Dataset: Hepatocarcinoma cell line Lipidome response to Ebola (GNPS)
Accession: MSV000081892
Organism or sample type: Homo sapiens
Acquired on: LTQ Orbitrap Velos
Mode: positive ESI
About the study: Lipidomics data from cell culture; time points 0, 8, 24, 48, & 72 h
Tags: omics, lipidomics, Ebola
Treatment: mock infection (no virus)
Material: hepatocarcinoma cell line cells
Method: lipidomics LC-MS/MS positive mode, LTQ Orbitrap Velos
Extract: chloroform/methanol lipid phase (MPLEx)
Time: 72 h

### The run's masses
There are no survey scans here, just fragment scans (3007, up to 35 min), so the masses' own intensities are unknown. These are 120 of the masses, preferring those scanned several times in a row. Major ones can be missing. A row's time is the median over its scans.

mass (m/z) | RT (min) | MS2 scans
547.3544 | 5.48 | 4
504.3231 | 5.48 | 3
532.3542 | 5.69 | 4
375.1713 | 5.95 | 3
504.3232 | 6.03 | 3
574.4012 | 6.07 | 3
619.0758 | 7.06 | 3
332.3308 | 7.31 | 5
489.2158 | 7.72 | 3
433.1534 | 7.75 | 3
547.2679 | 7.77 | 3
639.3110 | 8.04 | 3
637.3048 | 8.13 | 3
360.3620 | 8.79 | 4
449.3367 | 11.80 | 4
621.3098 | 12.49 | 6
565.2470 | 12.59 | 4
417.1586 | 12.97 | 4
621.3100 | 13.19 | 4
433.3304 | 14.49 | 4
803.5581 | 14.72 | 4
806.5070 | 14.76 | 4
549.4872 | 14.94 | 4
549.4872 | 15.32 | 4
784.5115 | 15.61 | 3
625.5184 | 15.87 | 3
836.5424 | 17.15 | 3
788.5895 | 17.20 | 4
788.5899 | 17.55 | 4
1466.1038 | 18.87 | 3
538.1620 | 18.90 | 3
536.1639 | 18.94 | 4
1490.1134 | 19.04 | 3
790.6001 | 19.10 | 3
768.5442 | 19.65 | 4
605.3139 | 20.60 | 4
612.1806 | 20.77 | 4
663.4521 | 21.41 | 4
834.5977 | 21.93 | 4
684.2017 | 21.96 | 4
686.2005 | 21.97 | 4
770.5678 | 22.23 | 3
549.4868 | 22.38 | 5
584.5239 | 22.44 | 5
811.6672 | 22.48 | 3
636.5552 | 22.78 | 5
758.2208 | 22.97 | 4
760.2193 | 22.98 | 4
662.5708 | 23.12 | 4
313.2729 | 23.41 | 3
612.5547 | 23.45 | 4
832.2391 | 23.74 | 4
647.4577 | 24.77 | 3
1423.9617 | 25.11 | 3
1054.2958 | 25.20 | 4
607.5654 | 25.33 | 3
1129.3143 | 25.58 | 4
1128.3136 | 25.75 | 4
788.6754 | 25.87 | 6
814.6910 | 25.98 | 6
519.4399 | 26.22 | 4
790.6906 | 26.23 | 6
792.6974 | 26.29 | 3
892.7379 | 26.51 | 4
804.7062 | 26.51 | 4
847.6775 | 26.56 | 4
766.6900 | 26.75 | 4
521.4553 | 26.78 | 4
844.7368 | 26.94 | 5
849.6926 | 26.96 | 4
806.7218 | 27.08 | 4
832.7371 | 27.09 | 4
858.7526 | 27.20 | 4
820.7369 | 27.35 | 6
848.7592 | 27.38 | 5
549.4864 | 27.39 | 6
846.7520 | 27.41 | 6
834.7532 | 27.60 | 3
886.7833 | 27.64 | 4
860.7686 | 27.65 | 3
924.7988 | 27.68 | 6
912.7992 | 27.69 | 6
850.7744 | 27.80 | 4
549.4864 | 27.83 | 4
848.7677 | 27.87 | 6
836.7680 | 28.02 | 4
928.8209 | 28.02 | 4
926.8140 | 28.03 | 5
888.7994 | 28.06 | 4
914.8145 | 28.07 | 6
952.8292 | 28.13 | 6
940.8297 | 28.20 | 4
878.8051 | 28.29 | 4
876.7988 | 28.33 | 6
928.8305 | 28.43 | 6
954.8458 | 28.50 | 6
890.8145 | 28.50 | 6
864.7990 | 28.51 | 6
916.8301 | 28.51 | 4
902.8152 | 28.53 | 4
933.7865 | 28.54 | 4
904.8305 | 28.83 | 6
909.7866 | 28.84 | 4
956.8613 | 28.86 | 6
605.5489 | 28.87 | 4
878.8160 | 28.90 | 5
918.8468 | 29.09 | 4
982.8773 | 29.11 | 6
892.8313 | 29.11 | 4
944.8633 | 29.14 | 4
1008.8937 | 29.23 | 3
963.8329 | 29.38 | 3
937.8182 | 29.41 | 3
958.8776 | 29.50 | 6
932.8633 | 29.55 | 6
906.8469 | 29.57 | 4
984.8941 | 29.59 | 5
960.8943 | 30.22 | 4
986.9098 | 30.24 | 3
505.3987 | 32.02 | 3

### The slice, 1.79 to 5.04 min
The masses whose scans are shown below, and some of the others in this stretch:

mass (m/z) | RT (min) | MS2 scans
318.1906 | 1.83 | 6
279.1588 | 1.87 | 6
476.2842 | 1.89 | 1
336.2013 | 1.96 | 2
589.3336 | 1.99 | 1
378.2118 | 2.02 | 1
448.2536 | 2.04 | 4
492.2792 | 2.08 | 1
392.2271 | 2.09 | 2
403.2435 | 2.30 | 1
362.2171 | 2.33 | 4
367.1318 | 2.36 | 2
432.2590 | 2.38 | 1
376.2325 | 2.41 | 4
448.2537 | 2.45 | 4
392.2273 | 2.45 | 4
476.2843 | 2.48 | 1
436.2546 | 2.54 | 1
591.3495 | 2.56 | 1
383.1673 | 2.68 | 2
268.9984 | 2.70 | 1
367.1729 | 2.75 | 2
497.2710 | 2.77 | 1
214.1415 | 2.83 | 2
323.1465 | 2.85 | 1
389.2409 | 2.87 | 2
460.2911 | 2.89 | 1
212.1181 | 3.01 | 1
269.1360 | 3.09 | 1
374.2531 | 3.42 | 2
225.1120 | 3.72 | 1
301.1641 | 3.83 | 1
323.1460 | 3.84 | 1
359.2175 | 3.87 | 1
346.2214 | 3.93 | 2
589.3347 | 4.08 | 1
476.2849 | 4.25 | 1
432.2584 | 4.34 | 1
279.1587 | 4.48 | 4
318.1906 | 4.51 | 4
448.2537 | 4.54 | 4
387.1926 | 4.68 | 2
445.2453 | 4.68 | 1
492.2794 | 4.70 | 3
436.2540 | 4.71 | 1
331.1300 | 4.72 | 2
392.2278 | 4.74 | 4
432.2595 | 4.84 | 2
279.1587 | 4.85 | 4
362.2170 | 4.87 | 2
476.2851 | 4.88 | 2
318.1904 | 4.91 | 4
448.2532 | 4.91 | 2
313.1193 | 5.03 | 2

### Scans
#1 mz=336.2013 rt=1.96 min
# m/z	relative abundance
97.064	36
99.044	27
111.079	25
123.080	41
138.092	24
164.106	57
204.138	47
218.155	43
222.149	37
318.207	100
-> Best ion formula, uncertain: C15H30NO7+. This ion alone may not settle the call. Confidence 0.73.

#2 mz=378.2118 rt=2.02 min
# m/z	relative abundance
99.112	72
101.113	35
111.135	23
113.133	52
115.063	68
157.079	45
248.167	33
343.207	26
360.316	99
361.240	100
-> Small ions: 113.133 C8H17+.

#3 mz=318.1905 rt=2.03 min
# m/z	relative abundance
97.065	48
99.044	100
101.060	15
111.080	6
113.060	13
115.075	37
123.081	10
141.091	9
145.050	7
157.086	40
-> Likely formula C15H24O6 ([M+NH4]+, ion C15H28NO6+). Confidence 0.87.
Chance of each structure for C15H24O6 [M+NH4]+:
- CC=COC1C(C2COC(C)(C)O2)OC2OC(C)(C)OC21: 11%
- other: 89%

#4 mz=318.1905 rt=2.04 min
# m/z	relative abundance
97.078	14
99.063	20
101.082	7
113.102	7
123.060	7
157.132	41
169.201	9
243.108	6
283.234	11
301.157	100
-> The ion is C15H28NO6+. A better scan would help confirm this. Some main peaks are unassigned, so the spectrum may be mixed.

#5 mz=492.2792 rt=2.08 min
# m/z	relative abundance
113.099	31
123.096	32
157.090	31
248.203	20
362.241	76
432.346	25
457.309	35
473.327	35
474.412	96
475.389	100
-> The ion is C23H42NO10+. A better scan would help confirm this. Some main peaks are unassigned, so the spectrum may be mixed.

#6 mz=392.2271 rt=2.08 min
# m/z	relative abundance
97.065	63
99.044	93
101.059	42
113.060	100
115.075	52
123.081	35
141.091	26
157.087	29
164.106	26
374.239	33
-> Best ion formula, uncertain: C18H34NO8+. Confidence 0.64.

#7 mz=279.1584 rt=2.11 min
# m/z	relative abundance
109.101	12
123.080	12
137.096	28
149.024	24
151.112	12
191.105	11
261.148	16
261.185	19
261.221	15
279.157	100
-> Precursor loses H2O to 261.148. Likely formula C16H22O4 ([M+H]+, ion C16H23O4+). Confidence 0.74.
Chance of each structure for C16H22O4 [M+H]+:
- Dibutyl phthalate, CCCCOC(=O)c1ccccc1C(=O)OCCCC: 10%
- other: 90%

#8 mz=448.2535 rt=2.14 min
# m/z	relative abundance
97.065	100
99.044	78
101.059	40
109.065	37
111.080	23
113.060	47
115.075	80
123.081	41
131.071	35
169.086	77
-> Best ion formula, uncertain: C21H38NO9+. Confidence 0.59.

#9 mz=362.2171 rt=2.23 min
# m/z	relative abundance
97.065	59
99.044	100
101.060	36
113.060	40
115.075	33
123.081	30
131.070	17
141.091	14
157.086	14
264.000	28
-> Likely formula C17H28O7 ([M+NH4]+, ion C17H32NO7+). Confidence 0.78.

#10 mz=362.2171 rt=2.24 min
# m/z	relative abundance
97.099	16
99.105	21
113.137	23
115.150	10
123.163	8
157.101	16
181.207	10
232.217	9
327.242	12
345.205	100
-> The ion is C17H32NO7+. A better scan would help confirm this. Some main peaks are unassigned, so the spectrum may be mixed.

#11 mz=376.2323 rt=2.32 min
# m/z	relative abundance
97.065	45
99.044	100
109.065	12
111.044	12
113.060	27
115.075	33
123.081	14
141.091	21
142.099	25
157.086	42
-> Small ions: 157.086 C8H13O3+, 115.075 C6H11O2+, 113.060 C6H9O2+, 99.044 C5H7O2+, 97.065 C6H9O+. Formula candidates: C18H34NO7+, score 0.83.

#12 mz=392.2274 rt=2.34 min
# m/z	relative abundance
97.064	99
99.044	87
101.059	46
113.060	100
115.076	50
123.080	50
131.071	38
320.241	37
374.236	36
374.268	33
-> Best ion formula, uncertain: C18H34NO8+. Confidence 0.64.

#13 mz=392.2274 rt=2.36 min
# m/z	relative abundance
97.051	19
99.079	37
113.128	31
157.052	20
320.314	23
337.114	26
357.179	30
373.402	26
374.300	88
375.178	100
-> Small ions: 97.051 C3H5N4+.

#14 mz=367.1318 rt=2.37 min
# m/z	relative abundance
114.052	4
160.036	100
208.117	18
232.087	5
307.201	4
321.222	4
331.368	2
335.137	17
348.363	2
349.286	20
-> [M+H]+ of C17H22N2O5S; best candidate, uncertain: COC(=O)C(NC(=O)Cc1ccccc1)C1NC(C(=O)O)C(C)(C)S1. A better scan would help confirm this. Confidence 0.67.
Chance of each structure for C17H22N2O5S [M+H]+:
- COC(=O)C(NC(=O)Cc1ccccc1)C1NC(C(=O)O)C(C)(C)S1: 67%
- other: 33%

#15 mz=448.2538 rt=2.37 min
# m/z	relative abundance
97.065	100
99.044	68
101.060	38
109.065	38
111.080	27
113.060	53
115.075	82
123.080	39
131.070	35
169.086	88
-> Best ion formula, uncertain: C21H38NO9+. Confidence 0.59.

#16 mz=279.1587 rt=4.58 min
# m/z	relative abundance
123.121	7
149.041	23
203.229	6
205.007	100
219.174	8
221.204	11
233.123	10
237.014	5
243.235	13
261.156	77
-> Best ion formula, uncertain: C16H23O4+. A better scan would help confirm this. Some main peaks are unassigned, so the spectrum may be mixed.

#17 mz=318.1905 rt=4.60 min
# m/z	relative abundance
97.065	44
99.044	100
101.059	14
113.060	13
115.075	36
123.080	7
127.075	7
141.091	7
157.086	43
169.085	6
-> Likely formula C15H24O6 ([M+NH4]+, ion C15H28NO6+). Confidence 0.88.
Chance of each structure for C15H24O6 [M+NH4]+:
- CC=COC1C(C2COC(C)(C)O2)OC2OC(C)(C)OC21: 11%
- other: 89%

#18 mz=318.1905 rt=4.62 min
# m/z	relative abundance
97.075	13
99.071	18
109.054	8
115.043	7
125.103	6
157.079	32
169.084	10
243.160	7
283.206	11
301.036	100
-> The ion is C15H28NO6+. A better scan would help confirm this. Some main peaks are unassigned, so the spectrum may be mixed.

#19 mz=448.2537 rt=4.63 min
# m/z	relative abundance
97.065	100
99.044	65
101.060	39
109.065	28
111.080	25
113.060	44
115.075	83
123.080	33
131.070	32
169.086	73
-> Best ion formula, uncertain: C21H38NO9+. Confidence 0.59.

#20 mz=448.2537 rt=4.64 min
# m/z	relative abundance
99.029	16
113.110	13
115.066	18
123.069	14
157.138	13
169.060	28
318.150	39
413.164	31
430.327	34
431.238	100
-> Small ions: 169.060 C7H9N2O3+.

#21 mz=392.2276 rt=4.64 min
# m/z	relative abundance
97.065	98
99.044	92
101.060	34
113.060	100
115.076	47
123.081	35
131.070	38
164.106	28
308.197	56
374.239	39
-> Small ions: 131.070 C6H11O3+, 115.076 C6H11O2+, 113.060 C6H9O2+, 99.044 C5H7O2+, 97.065 C6H9O+. Formula candidates: C18H34NO8+, score 0.47.

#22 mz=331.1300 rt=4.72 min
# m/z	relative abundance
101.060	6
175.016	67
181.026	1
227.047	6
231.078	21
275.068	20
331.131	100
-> Precursor loses C4H8 to 275.068. Best ion formula, uncertain: C15H24O6P+. Confidence 0.50.
Chance of each structure for C15H23O6P [M+H]+:
- CCCCOP(=O)(OCC1(CO)COC1)Oc1ccccc1 (in silico): 15%
- other: 85%

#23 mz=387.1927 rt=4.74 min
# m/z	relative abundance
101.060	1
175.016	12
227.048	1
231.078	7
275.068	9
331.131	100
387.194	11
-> Precursor loses C4H8 to 331.131. Formula candidates: C19H32O6P+, score 0.46.

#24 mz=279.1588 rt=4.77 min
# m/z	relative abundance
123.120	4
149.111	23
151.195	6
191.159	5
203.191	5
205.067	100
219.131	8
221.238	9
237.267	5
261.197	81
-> The ion is C16H23O4+. A better scan would help confirm this. Some main peaks are unassigned, so the spectrum may be mixed.

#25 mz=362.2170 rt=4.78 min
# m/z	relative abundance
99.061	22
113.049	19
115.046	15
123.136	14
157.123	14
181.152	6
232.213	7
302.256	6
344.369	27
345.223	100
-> The ion is C17H32NO7+. A better scan would help confirm this. Some main peaks are unassigned, so the spectrum may be mixed.

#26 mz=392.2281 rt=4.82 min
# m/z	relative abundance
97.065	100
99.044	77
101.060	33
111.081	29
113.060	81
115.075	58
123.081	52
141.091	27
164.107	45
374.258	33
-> Best ion formula, uncertain: C18H34NO8+. A better scan would help confirm this. Confidence 0.76.

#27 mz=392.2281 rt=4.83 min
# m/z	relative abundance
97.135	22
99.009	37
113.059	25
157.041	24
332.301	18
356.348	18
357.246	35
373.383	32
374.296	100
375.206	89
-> Best ion formula, uncertain: C18H34NO8+. A better scan would help confirm this. Some main peaks are unassigned, so the spectrum may be mixed.

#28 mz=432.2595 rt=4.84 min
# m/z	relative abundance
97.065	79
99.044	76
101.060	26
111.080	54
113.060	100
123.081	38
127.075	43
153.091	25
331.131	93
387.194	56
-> Small ions: 127.075 C7H11O2+, 113.060 C6H9O2+, 111.080 C7H11O+, 99.044 C5H7O2+, 97.065 C6H9O+.

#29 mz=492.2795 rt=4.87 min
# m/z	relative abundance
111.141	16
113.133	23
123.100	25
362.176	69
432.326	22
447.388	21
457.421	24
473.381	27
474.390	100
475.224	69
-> The ion is C23H42NO10+. A better scan would help confirm this. Some main peaks are unassigned, so the spectrum may be mixed.

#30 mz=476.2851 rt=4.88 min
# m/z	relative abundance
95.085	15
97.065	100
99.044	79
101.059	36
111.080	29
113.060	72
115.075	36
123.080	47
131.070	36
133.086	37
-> Best ion formula, uncertain: C23H42NO9+. Confidence 0.75.

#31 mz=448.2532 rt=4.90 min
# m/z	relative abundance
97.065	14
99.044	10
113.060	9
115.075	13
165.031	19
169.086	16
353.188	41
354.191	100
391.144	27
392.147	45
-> Small ions: 169.086 C9H13O3+, 115.075 C6H11O2+, 113.060 C6H9O2+, 99.044 C5H7O2+, 97.065 C6H9O+.

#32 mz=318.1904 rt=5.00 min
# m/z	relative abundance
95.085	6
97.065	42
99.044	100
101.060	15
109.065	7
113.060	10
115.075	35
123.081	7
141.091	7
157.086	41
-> Likely formula C15H24O6 ([M+NH4]+, ion C15H28NO6+). Confidence 0.88.
Chance of each structure for C15H24O6 [M+NH4]+:
- CC=COC1C(C2COC(C)(C)O2)OC2OC(C)(C)OC21: 11%
- other: 89%

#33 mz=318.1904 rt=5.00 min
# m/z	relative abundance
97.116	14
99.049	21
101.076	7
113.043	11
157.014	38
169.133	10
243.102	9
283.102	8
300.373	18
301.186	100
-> The ion is C15H28NO6+. A better scan would help confirm this.

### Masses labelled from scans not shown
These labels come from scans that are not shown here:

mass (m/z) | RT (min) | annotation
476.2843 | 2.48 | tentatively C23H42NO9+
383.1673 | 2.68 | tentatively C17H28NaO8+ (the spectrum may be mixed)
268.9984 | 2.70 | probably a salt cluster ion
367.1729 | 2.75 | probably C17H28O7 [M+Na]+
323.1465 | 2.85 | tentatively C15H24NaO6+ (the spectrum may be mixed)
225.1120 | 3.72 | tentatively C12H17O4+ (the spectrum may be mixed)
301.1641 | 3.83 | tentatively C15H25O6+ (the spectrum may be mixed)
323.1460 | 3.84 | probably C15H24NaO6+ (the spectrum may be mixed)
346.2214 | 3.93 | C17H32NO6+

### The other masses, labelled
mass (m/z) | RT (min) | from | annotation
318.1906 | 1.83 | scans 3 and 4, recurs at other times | probably C15H24O6 [M+NH4]+ (perhaps background, or a peak's tail)
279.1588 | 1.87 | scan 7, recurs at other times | probably C16H22O4 [M+H]+ (perhaps background, or a peak's tail)
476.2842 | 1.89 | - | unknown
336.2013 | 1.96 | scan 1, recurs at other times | tentatively C15H30NO7+ (perhaps background, or a peak's tail)
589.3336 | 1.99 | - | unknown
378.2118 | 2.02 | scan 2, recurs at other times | unknown (perhaps background, or a peak's tail)
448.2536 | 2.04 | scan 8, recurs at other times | tentatively C21H38NO9+ (perhaps background, or a peak's tail)
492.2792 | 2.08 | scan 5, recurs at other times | probably C23H42NO10+ (the spectrum may be mixed) (perhaps background, or a peak's tail)
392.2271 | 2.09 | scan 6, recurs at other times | tentatively C18H34NO8+ (perhaps background, or a peak's tail)
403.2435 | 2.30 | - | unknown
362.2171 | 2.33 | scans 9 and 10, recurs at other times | probably C17H28O7 [M+NH4]+ (perhaps background, or a peak's tail)
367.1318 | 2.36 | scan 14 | tentatively COC(=O)C(NC(=O)Cc1ccccc1)C1NC(C(=O)O)C(C)(C)S1, C17H22N2O5S [M+H]+
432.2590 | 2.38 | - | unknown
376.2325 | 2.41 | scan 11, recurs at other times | unknown (perhaps background, or a peak's tail)
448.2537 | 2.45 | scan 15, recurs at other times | tentatively C21H38NO9+ (perhaps background, or a peak's tail)
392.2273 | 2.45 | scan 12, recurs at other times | tentatively C18H34NO8+ (perhaps background, or a peak's tail)
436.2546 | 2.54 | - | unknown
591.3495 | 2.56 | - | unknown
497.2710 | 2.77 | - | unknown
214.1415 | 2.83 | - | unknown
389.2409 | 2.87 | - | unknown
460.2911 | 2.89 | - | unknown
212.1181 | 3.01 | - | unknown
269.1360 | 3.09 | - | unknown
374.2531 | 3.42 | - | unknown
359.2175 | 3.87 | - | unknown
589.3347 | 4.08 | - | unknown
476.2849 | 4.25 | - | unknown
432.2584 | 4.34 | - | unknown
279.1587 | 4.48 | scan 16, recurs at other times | tentatively C16H23O4+ (the spectrum may be mixed) (perhaps background, or a peak's tail)
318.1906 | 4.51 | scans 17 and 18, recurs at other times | probably C15H24O6 [M+NH4]+ (perhaps background, or a peak's tail)
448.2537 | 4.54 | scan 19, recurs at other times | tentatively C21H38NO9+ (perhaps background, or a peak's tail)
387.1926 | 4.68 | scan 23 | unknown
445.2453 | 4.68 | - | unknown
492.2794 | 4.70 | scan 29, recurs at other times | probably C23H42NO10+ (the spectrum may be mixed) (perhaps background, or a peak's tail)
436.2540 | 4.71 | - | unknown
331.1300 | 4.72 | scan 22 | tentatively C15H24O6P+
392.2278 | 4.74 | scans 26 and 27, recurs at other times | tentatively C18H34NO8+ (perhaps background, or a peak's tail)
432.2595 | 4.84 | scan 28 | unknown
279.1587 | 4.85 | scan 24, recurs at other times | probably C16H23O4+ (the spectrum may be mixed) (perhaps background, or a peak's tail)
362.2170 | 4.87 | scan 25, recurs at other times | probably C17H32NO7+ (the spectrum may be mixed) (perhaps background, or a peak's tail)
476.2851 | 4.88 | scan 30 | tentatively C23H42NO9+
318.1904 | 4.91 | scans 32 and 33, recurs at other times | probably C15H24O6 [M+NH4]+ (perhaps background, or a peak's tail)
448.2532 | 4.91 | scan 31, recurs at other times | unknown (perhaps background, or a peak's tail)
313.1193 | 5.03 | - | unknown